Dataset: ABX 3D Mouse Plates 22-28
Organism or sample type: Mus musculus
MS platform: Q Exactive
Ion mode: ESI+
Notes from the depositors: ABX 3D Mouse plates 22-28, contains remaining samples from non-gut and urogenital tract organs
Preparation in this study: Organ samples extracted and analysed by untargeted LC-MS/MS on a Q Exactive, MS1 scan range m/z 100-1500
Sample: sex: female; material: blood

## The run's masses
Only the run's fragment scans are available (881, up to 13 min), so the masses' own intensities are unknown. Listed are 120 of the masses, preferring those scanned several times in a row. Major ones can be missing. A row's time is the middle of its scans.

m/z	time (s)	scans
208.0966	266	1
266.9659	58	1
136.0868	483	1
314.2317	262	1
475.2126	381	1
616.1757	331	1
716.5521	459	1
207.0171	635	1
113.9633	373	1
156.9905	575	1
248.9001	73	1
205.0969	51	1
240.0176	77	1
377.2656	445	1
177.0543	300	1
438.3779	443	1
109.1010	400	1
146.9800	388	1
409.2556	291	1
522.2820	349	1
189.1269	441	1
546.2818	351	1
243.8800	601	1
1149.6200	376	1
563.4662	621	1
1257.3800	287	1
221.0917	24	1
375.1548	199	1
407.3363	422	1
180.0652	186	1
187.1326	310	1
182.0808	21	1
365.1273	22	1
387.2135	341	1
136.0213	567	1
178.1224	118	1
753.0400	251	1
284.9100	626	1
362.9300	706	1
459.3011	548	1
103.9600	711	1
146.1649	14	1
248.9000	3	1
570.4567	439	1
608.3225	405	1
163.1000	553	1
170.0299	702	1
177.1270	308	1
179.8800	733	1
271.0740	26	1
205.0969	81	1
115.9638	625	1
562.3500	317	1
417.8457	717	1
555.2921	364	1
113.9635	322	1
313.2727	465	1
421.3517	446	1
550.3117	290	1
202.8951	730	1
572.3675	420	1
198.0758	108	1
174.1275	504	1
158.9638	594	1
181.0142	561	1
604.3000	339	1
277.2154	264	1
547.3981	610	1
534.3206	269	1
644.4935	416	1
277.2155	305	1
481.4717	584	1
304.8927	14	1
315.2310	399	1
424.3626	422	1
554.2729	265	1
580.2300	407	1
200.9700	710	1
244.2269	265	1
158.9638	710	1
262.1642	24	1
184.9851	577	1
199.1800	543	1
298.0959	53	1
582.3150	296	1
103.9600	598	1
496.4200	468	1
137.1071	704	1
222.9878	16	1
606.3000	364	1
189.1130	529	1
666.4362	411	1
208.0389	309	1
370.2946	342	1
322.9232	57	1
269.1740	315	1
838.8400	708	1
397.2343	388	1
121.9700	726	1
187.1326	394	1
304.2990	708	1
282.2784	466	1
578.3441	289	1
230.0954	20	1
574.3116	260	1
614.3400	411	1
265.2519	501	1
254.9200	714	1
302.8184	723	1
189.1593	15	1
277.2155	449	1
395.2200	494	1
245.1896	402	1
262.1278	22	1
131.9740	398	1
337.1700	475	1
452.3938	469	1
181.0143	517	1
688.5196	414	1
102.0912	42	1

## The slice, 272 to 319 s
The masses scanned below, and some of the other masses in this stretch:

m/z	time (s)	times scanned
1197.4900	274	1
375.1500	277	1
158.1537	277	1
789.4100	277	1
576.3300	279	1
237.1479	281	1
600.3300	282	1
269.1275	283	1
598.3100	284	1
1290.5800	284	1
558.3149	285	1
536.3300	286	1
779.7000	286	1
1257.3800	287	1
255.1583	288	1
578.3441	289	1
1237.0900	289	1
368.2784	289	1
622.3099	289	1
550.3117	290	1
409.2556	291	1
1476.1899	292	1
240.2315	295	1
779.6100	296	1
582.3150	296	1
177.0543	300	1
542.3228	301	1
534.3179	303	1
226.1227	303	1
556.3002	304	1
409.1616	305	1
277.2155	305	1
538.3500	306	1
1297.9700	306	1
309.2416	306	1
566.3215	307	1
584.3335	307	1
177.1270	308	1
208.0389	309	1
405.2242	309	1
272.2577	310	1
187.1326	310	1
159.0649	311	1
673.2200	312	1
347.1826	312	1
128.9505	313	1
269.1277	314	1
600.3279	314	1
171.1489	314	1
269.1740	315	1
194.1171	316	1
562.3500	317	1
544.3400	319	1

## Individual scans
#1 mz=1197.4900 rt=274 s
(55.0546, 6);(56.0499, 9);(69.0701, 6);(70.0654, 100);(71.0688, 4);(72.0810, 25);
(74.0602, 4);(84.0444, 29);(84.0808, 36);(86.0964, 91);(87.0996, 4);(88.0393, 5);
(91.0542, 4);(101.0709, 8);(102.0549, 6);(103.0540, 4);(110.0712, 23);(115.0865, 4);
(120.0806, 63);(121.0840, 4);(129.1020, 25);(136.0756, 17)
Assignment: Low-mass fragments fit 136.0756 C8H10NO+, 129.1020 C6H13N2O+, 120.0806 C8H10N+, 110.0712 C5H8N3+, 102.0549 C4H8NO2+, 101.0709 C4H9N2O+, 88.0393 C3H6NO2+, 86.0964 C5H12N+, 84.0808 C5H10N+, 84.0444 C4H6NO+, 72.0810 C4H10N+, 70.0654 C4H8N+, 69.0701 C5H9+, 56.0499 C3H6N+, 55.0546 C4H7+. Commonly read as 136.0756 (tyrosine immonium), 120.0806 (phenylalanine immonium), 110.0712 (histidine immonium), though other structures fit. No formula scored well. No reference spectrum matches.

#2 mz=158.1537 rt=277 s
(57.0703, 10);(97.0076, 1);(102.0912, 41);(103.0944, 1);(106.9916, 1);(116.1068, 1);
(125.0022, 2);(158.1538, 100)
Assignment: C9H20NO+; most likely C9H19NO as [M+H]+. No structure assigned. (p = 0.98).
Assigned peaks:
- 158.1538 C9H20NO+ (precursor)
- 102.0912 C5H12NO+ loss of C4H8
- 57.0703 C4H9+

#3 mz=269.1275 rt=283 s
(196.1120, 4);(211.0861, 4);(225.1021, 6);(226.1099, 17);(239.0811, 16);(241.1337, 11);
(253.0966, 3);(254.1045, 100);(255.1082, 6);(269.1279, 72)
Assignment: C16H17N2O2+; most likely C16H16N2O2 as [M+H]+. No structure assigned. (p = 0.93).
Structure candidates for C16H16N2O2 [M+H]+, most likely first:
- C=C1C=C(C)c2cc3c(C)cc(O)nc3c(O)c2N1C (15%)
- CC1=CC(C)N2C(=O)C3=C4C(C)=CC(C)N4C(=O)C3=C12 (8%)
- CC1=C(C)CC2=C(C1)C(=O)c1nc(C)c(C)nc1C2=O (8%)
- CC1(C)C(=O)Nc2cc3c4c([nH]c3cc21)C(=O)CCC4 (in silico) (3%)
- something else (66%)
Assigned peaks:
- 269.1279 C16H17N2O2+ (precursor)
- 254.1045 C15H14N2O2+•
- 241.1337 C15H17N2O+ loss of CO
- 239.0811 C14H11N2O2+ loss of C2H6
- 226.1099 C14H14N2O+•
- 225.1021 C14H13N2O+ loss of C2H4O
- 196.1120 C14H14N+ loss of C2H3NO2

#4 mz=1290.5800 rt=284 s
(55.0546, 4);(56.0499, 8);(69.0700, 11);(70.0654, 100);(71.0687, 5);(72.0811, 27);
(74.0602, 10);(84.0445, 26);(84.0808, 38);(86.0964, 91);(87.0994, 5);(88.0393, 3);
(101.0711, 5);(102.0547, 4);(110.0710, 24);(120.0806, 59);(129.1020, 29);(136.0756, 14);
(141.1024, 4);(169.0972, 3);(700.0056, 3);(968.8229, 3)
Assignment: Low-mass fragments fit 136.0756 C8H10NO+, 129.1020 C6H13N2O+, 120.0806 C8H10N+, 110.0710 C5H8N3+, 101.0711 C4H9N2O+, 86.0964 C5H12N+, 84.0808 C5H10N+, 84.0445 C4H6NO+, 74.0602 C3H8NO+, 72.0811 C4H10N+, 70.0654 C4H8N+, 69.0700 C5H9+, 56.0499 C3H6N+. Commonly read as 120.0806 (phenylalanine immonium), 110.0710 (histidine immonium), 86.0964 (leucine or isoleucine immonium), though other structures fit. No formula scored well. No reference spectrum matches.

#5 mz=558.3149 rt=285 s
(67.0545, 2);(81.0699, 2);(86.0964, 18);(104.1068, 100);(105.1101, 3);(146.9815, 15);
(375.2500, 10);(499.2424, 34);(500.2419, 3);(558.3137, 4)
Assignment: C26H50NNaO8P+; most likely C26H50NO8P as [M+Na]+. No structure assigned. (p = 0.98). Class: Glycerophospholipids.
Assigned peaks:
- 558.3137 C26H50NNaO8P+ (precursor)
- 499.2424 C23H41NaO8P+ loss of C3H9N
- 375.2500 C21H36NaO4+
- 146.9815 C2H5NaO4P+
- 104.1068 C5H14NO+
- 86.0964 C5H12N+

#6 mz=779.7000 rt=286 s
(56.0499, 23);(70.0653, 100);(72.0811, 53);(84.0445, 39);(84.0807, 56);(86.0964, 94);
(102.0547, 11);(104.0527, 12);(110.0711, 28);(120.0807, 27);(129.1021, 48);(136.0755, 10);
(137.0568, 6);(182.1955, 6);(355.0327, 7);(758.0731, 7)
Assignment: Low-mass fragments fit 136.0755 C8H10NO+, 129.1021 C6H13N2O+, 120.0807 C8H10N+, 110.0711 C5H8N3+, 102.0547 C4H8NO2+, 86.0964 C5H12N+, 84.0807 C5H10N+, 84.0445 C4H6NO+, 72.0811 C4H10N+, 70.0653 C4H8N+, 56.0499 C3H6N+. Commonly read as 120.0807 (phenylalanine immonium), 110.0711 (histidine immonium), 86.0964 (leucine or isoleucine immonium), though other structures fit. No formula scored well. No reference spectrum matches.

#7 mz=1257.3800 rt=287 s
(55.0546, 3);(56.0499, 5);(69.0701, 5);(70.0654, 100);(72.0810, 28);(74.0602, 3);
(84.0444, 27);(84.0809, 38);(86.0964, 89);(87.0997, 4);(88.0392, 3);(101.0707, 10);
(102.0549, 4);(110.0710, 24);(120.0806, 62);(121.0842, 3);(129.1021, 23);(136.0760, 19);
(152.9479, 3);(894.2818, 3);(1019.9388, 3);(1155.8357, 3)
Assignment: Low-mass fragments fit 136.0760 C8H10NO+, 129.1021 C6H13N2O+, 120.0806 C8H10N+, 110.0710 C5H8N3+, 101.0707 C4H9N2O+, 86.0964 C5H12N+, 84.0809 C5H10N+, 84.0444 C4H6NO+, 72.0810 C4H10N+, 70.0654 C4H8N+, 56.0499 C3H6N+. Commonly read as 136.0760 (tyrosine immonium), 120.0806 (phenylalanine immonium), 110.0710 (histidine immonium), though other structures fit. No formula scored well. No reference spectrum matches.

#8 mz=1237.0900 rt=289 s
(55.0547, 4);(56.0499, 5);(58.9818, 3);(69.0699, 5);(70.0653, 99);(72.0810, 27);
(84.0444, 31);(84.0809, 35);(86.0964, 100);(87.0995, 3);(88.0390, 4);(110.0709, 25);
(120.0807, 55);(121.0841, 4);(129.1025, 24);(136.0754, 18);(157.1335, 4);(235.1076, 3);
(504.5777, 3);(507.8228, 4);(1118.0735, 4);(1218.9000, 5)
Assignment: Low-mass fragments fit 136.0754 C8H10NO+, 129.1025 C6H13N2O+, 120.0807 C8H10N+, 110.0709 C5H8N3+, 86.0964 C5H12N+, 84.0809 C5H10N+, 84.0444 C4H6NO+, 72.0810 C4H10N+, 70.0653 C4H8N+, 69.0699 C5H9+, 56.0499 C3H6N+. Commonly read as 136.0754 (tyrosine immonium), 120.0807 (phenylalanine immonium), 110.0709 (histidine immonium), though other structures fit. No formula scored well. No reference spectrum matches.

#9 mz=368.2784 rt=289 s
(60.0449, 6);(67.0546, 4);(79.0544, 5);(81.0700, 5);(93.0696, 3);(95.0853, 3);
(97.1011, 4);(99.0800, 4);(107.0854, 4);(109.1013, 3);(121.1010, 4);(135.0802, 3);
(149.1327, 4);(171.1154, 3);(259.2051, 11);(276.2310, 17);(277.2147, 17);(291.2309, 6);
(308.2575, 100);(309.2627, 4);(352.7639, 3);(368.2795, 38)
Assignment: Ion formula C21H38NO4+; adduct and structure open. (p = 1.00).
Assigned peaks:
- 368.2795 C21H38NO4+ (precursor)
- 308.2575 C19H34NO2+ loss of C2H4O2
- 291.2309 C19H31O2+ loss of C2H7NO2
- 276.2310 C18H30NO+ loss of C3H8O3
- 259.2051 C18H27O+
- 149.1327 C11H17+
- 107.0854 C8H11+
- 99.0800 C6H11O+
- 81.0700 C6H9+
- 79.0544 C6H7+
- 60.0449 C2H6NO+

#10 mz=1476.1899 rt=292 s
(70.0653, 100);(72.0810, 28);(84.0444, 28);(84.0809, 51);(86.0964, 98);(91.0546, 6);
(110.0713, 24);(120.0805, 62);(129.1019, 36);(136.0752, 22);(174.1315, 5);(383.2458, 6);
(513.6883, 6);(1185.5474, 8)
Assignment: Low-mass fragments fit 129.1019 C6H13N2O+, 120.0805 C8H10N+, 110.0713 C5H8N3+, 91.0546 C7H7+, 86.0964 C5H12N+, 84.0809 C5H10N+, 84.0444 C4H6NO+, 72.0810 C4H10N+, 70.0653 C4H8N+. Commonly read as 120.0805 (phenylalanine immonium), 110.0713 (histidine immonium), 86.0964 (leucine or isoleucine immonium), though other structures fit. No formula scored well. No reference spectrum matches.

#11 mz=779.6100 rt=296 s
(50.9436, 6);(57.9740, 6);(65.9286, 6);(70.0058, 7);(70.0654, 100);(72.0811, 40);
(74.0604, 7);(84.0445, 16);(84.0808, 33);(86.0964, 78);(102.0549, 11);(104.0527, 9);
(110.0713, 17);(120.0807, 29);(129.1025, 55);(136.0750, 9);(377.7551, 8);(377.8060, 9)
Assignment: Low-mass fragments fit 129.1025 C6H13N2O+, 120.0807 C8H10N+, 110.0713 C5H8N3+, 102.0549 C4H8NO2+, 86.0964 C5H12N+, 84.0808 C5H10N+, 84.0445 C4H6NO+, 74.0604 C3H8NO+, 72.0811 C4H10N+, 70.0654 C4H8N+. Commonly read as 120.0807 (phenylalanine immonium), 110.0713 (histidine immonium), 86.0964 (leucine or isoleucine immonium), though other structures fit. No formula scored well. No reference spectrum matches.

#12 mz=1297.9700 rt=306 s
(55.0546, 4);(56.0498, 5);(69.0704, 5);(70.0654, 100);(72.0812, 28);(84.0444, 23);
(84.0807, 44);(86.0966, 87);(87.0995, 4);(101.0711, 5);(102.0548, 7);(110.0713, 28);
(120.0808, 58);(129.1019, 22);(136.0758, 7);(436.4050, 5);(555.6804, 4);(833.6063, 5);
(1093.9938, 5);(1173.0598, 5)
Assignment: Low-mass fragments fit 136.0758 C8H10NO+, 129.1019 C6H13N2O+, 120.0808 C8H10N+, 110.0713 C5H8N3+, 102.0548 C4H8NO2+, 101.0711 C4H9N2O+, 86.0966 C5H12N+, 84.0807 C5H10N+, 84.0444 C4H6NO+, 72.0812 C4H10N+, 70.0654 C4H8N+, 69.0704 C5H9+. Commonly read as 120.0808 (phenylalanine immonium), 110.0713 (histidine immonium), 86.0966 (leucine or isoleucine immonium), though other structures fit. No formula scored well. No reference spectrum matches.

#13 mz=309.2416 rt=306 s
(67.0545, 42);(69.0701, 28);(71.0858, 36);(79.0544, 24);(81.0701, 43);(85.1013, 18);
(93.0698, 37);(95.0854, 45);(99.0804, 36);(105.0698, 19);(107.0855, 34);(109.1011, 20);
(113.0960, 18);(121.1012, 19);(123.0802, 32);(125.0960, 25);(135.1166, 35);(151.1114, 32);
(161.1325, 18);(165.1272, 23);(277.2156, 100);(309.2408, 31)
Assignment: A weak lead: FA 18:3;O methyl ester, C19H32O3, [M+H]+. (p = 0.62).
Assigned peaks:
- 309.2408 C19H33O3+ (precursor)
- 277.2156 C18H29O2+ loss of CH4O
- 165.1272 C11H17O+
- 161.1325 C12H17+
- 151.1114 C10H15O+
- 135.1166 C10H15+
- 125.0960 C8H13O+
- 123.0802 C8H11O+
- 121.1012 C9H13+
- 113.0960 C7H13O+
- 109.1011 C8H13+
- 107.0855 C8H11+
- 105.0698 C8H9+
- 99.0804 C6H11O+
- 95.0854 C7H11+
- 93.0698 C7H9+
- 85.1013 C6H13+
- 81.0701 C6H9+
- 79.0544 C6H7+
- 71.0858 C5H11+
- 69.0701 C5H9+
- 67.0545 C5H7+

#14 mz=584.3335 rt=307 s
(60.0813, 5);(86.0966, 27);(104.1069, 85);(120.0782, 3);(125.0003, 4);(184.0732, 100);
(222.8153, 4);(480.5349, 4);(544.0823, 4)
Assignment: A weak lead: LPC 22:6;O, C30H50NO8P, [M+H]+. (p = 0.58).
Assigned peaks:
- 184.0732 C5H15NO4P+
- 125.0003 C2H6O4P+
- 104.1069 C5H14NO+
- 86.0966 C5H12N+
- 60.0813 C3H10N+

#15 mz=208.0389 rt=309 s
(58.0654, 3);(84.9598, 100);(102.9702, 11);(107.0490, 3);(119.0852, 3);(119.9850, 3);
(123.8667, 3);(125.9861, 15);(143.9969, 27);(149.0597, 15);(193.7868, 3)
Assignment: Likely inorganic or metal-containing ion. (p = 0.80)

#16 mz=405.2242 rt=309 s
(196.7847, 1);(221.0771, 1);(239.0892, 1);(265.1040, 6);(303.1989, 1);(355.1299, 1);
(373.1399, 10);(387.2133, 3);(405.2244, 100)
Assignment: Ion formula probably C21H34NaO6+.

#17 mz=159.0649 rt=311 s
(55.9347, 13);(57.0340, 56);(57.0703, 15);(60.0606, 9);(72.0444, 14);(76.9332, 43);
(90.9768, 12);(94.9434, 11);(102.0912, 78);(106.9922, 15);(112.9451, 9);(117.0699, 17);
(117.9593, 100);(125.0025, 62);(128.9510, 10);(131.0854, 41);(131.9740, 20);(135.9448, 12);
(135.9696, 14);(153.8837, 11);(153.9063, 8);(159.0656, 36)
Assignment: Ion formula probably C7H11O4+. A better scan would help confirm this.

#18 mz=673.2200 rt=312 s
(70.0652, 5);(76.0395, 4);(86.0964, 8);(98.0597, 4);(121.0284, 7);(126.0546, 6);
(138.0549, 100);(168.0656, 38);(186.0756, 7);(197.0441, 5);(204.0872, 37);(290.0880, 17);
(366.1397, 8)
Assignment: Low-mass fragments fit 168.0656 C8H10NO3+, 138.0549 C7H8NO2+, 126.0546 C6H8NO2+, 86.0964 C5H12N+, 70.0652 C4H8N+. Formula candidates: C25H42N2O17P+ 0.18. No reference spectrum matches.

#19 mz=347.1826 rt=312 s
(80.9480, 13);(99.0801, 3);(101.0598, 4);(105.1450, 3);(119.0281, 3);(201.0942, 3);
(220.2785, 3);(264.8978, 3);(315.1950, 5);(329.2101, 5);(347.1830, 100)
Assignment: Ion formula probably C18H28NaO5+. This ion alone may not settle the call.

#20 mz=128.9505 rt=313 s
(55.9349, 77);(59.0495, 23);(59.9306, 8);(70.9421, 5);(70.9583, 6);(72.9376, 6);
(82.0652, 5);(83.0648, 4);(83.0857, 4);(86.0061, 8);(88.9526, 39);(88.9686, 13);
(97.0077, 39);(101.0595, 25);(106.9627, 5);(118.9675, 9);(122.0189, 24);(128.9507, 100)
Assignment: Likely inorganic or metal-containing ion. (p = 0.80)

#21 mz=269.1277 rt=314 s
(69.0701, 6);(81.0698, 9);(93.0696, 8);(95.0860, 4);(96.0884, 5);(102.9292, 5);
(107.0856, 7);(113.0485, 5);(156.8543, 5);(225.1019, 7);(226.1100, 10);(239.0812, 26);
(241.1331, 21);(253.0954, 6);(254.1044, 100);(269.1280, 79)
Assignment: C16H17N2O2+; most likely C16H16N2O2 as [M+H]+. No structure assigned. (p = 0.88).
Structure candidates for C16H16N2O2 [M+H]+, most likely first:
- C=C1C=C(C)c2cc3c(C)cc(O)nc3c(O)c2N1C (8%)
- CC1=CC(C)N2C(=O)C3=C4C(C)=CC(C)N4C(=O)C3=C12 (8%)
- CC1=C(C)CC2=C(C1)C(=O)c1nc(C)c(C)nc1C2=O (8%)
- CC1(C)C(=O)Nc2cc3c4c([nH]c3cc21)C(=O)CCC4 (in silico) (3%)
- something else (73%)
Assigned peaks:
- 269.1280 C16H17N2O2+ (precursor)
- 254.1044 C15H14N2O2+•
- 241.1331 C15H17N2O+ loss of CO
- 239.0812 C14H11N2O2+ loss of C2H6
- 226.1100 C14H14N2O+•
- 225.1019 C14H13N2O+ loss of C2H4O
- 107.0856 C8H11+
- 95.0860 C7H11+
- 93.0696 C7H9+
- 81.0698 C6H9+
- 69.0701 C5H9+

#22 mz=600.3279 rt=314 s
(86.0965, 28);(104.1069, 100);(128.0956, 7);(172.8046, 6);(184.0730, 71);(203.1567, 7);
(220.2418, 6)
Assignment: Ion formula C30H51NO9P+; adduct and structure open. (p = 0.91). Class: Glycerophospholipids. A better scan would help confirm this.
Assigned peaks:
- 184.0730 C5H15NO4P+
- 104.1069 C5H14NO+
- 86.0965 C5H12N+

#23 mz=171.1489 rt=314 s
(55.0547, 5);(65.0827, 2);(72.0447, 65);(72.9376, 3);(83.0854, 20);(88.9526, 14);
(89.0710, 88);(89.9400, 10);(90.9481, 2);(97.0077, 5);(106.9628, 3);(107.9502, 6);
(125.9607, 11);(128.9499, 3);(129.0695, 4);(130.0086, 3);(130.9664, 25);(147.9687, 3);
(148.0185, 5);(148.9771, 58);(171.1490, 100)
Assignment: [M+H]+ of C9H18N2O; best candidate, uncertain: 3-Cyclohexyl-1,1-dimethylurea, CN(C)C(=O)NC1CCCCC1. (p = 0.59).
Structure candidates for C9H18N2O [M+H]+, most likely first:
- 3-Cyclohexyl-1,1-dimethylurea, CN(C)C(=O)NC1CCCCC1 (59%)
- something else (41%)
Assigned peaks:
- 171.1490 C9H19N2O+ (precursor)
- 89.0710 C3H9N2O+ loss of C6H10
- 83.0854 C6H11+ loss of C3H8N2O
- 72.0447 C3H6NO+ loss of C6H13N
- 55.0547 C4H7+

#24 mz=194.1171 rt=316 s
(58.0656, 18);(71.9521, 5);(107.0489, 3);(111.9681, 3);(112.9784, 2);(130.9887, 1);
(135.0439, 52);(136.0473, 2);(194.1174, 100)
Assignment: [M]+ of C11H16NO2; best candidate, uncertain: (4-carboxyphenyl)methyl-trimethylazanium, C[N+](C)(C)Cc1ccc(C(=O)O)cc1. (p = 0.57).
Structure candidates for C11H16NO2 [M]+, most likely first:
- (4-carboxyphenyl)methyl-trimethylazanium, C[N+](C)(C)Cc1ccc(C(=O)O)cc1 (57%)
- (3-carboxyphenyl)methyl-trimethylazanium, C[N+](C)(C)Cc1cccc(C(=O)O)c1 (6%)
- something else (37%)
Assigned peaks:
- 194.1174 C11H16NO2+ (precursor)
- 135.0439 C8H7O2+ loss of C3H9N
- 107.0489 C7H7O+ loss of C4H9NO
- 58.0656 C3H8N+

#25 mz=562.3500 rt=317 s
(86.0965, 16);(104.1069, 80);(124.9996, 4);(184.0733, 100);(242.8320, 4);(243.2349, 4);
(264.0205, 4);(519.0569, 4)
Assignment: Likely the lipid PC 20:2 (C28H52NO8P, [M+H]+). (p = 0.82).
Assigned peaks:
- 184.0733 C5H15NO4P+
- 104.1069 C5H14NO+
- 86.0965 C5H12N+

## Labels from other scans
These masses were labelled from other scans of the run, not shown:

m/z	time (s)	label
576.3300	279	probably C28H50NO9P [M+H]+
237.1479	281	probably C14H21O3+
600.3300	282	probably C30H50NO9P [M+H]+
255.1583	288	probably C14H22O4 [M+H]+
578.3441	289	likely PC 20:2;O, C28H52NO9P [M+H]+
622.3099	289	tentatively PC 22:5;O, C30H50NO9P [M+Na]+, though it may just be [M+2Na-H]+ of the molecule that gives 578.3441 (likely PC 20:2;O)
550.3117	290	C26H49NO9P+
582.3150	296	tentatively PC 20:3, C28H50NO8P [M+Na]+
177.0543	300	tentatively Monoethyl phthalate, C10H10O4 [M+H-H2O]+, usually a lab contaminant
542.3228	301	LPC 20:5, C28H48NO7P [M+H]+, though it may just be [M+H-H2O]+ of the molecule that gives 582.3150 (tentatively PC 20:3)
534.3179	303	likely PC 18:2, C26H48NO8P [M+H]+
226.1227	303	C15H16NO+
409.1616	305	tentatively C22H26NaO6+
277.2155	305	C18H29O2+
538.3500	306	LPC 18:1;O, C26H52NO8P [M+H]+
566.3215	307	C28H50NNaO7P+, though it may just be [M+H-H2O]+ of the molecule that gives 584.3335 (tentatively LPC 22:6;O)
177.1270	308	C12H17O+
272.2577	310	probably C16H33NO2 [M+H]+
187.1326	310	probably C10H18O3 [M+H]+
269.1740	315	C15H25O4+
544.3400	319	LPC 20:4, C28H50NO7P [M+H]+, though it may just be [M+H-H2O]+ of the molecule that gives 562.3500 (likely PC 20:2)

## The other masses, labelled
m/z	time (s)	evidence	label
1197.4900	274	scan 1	unknown
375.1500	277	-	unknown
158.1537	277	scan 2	probably C9H19NO [M+H]+
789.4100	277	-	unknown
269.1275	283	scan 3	probably C16H16N2O2 [M+H]+
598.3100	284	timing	probably [M+Na]+ of the molecule that gives 576.3300 (C28H50NO9P)
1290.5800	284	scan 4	unknown
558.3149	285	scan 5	probably C26H50NO8P [M+Na]+
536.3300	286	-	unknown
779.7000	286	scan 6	unknown
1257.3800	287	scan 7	unknown
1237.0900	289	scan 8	unknown
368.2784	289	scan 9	C21H38NO4+
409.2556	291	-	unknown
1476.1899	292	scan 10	unknown
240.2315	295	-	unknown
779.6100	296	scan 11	unknown
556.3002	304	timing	probably [M+Na]+ of the molecule that gives 534.3179 (likely PC 18:2)
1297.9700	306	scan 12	unknown
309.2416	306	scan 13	tentatively FA 18:3;O methyl ester, C19H32O3 [M+H]+
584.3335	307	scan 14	tentatively LPC 22:6;O, C30H50NO8P [M+H]+
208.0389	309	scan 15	probably an inorganic or metal-containing ion
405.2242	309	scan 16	tentatively C21H34NaO6+
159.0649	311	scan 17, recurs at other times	tentatively C7H11O4+ (perhaps background, or a peak's tail)
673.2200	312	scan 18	unknown
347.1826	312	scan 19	tentatively C18H28NaO5+
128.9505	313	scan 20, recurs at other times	probably an inorganic or metal-containing ion (perhaps background, or a peak's tail)
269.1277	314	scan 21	probably C16H16N2O2 [M+H]+
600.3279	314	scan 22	probably C30H51NO9P+
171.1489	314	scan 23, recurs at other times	tentatively 3-Cyclohexyl-1,1-dimethylurea, C9H18N2O [M+H]+ (perhaps background, or a peak's tail)
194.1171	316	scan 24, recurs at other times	tentatively (4-carboxyphenyl)methyl-trimethylazanium, C11H16NO2 [M]+, usually a lab contaminant (perhaps background, or a peak's tail)
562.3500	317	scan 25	likely PC 20:2, C28H52NO8P [M+H]+

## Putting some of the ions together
- At 279 s, 2 masses probably come from one molecule, C28H50NO9P: 576.3300 [M+H]+ and 598.3100 [M+Na]+.
- At 303 s, 2 masses probably come from one molecule, likely PC 18:2 (C26H48NO8P): 534.3179 [M+H]+ and 556.3002 [M+Na]+.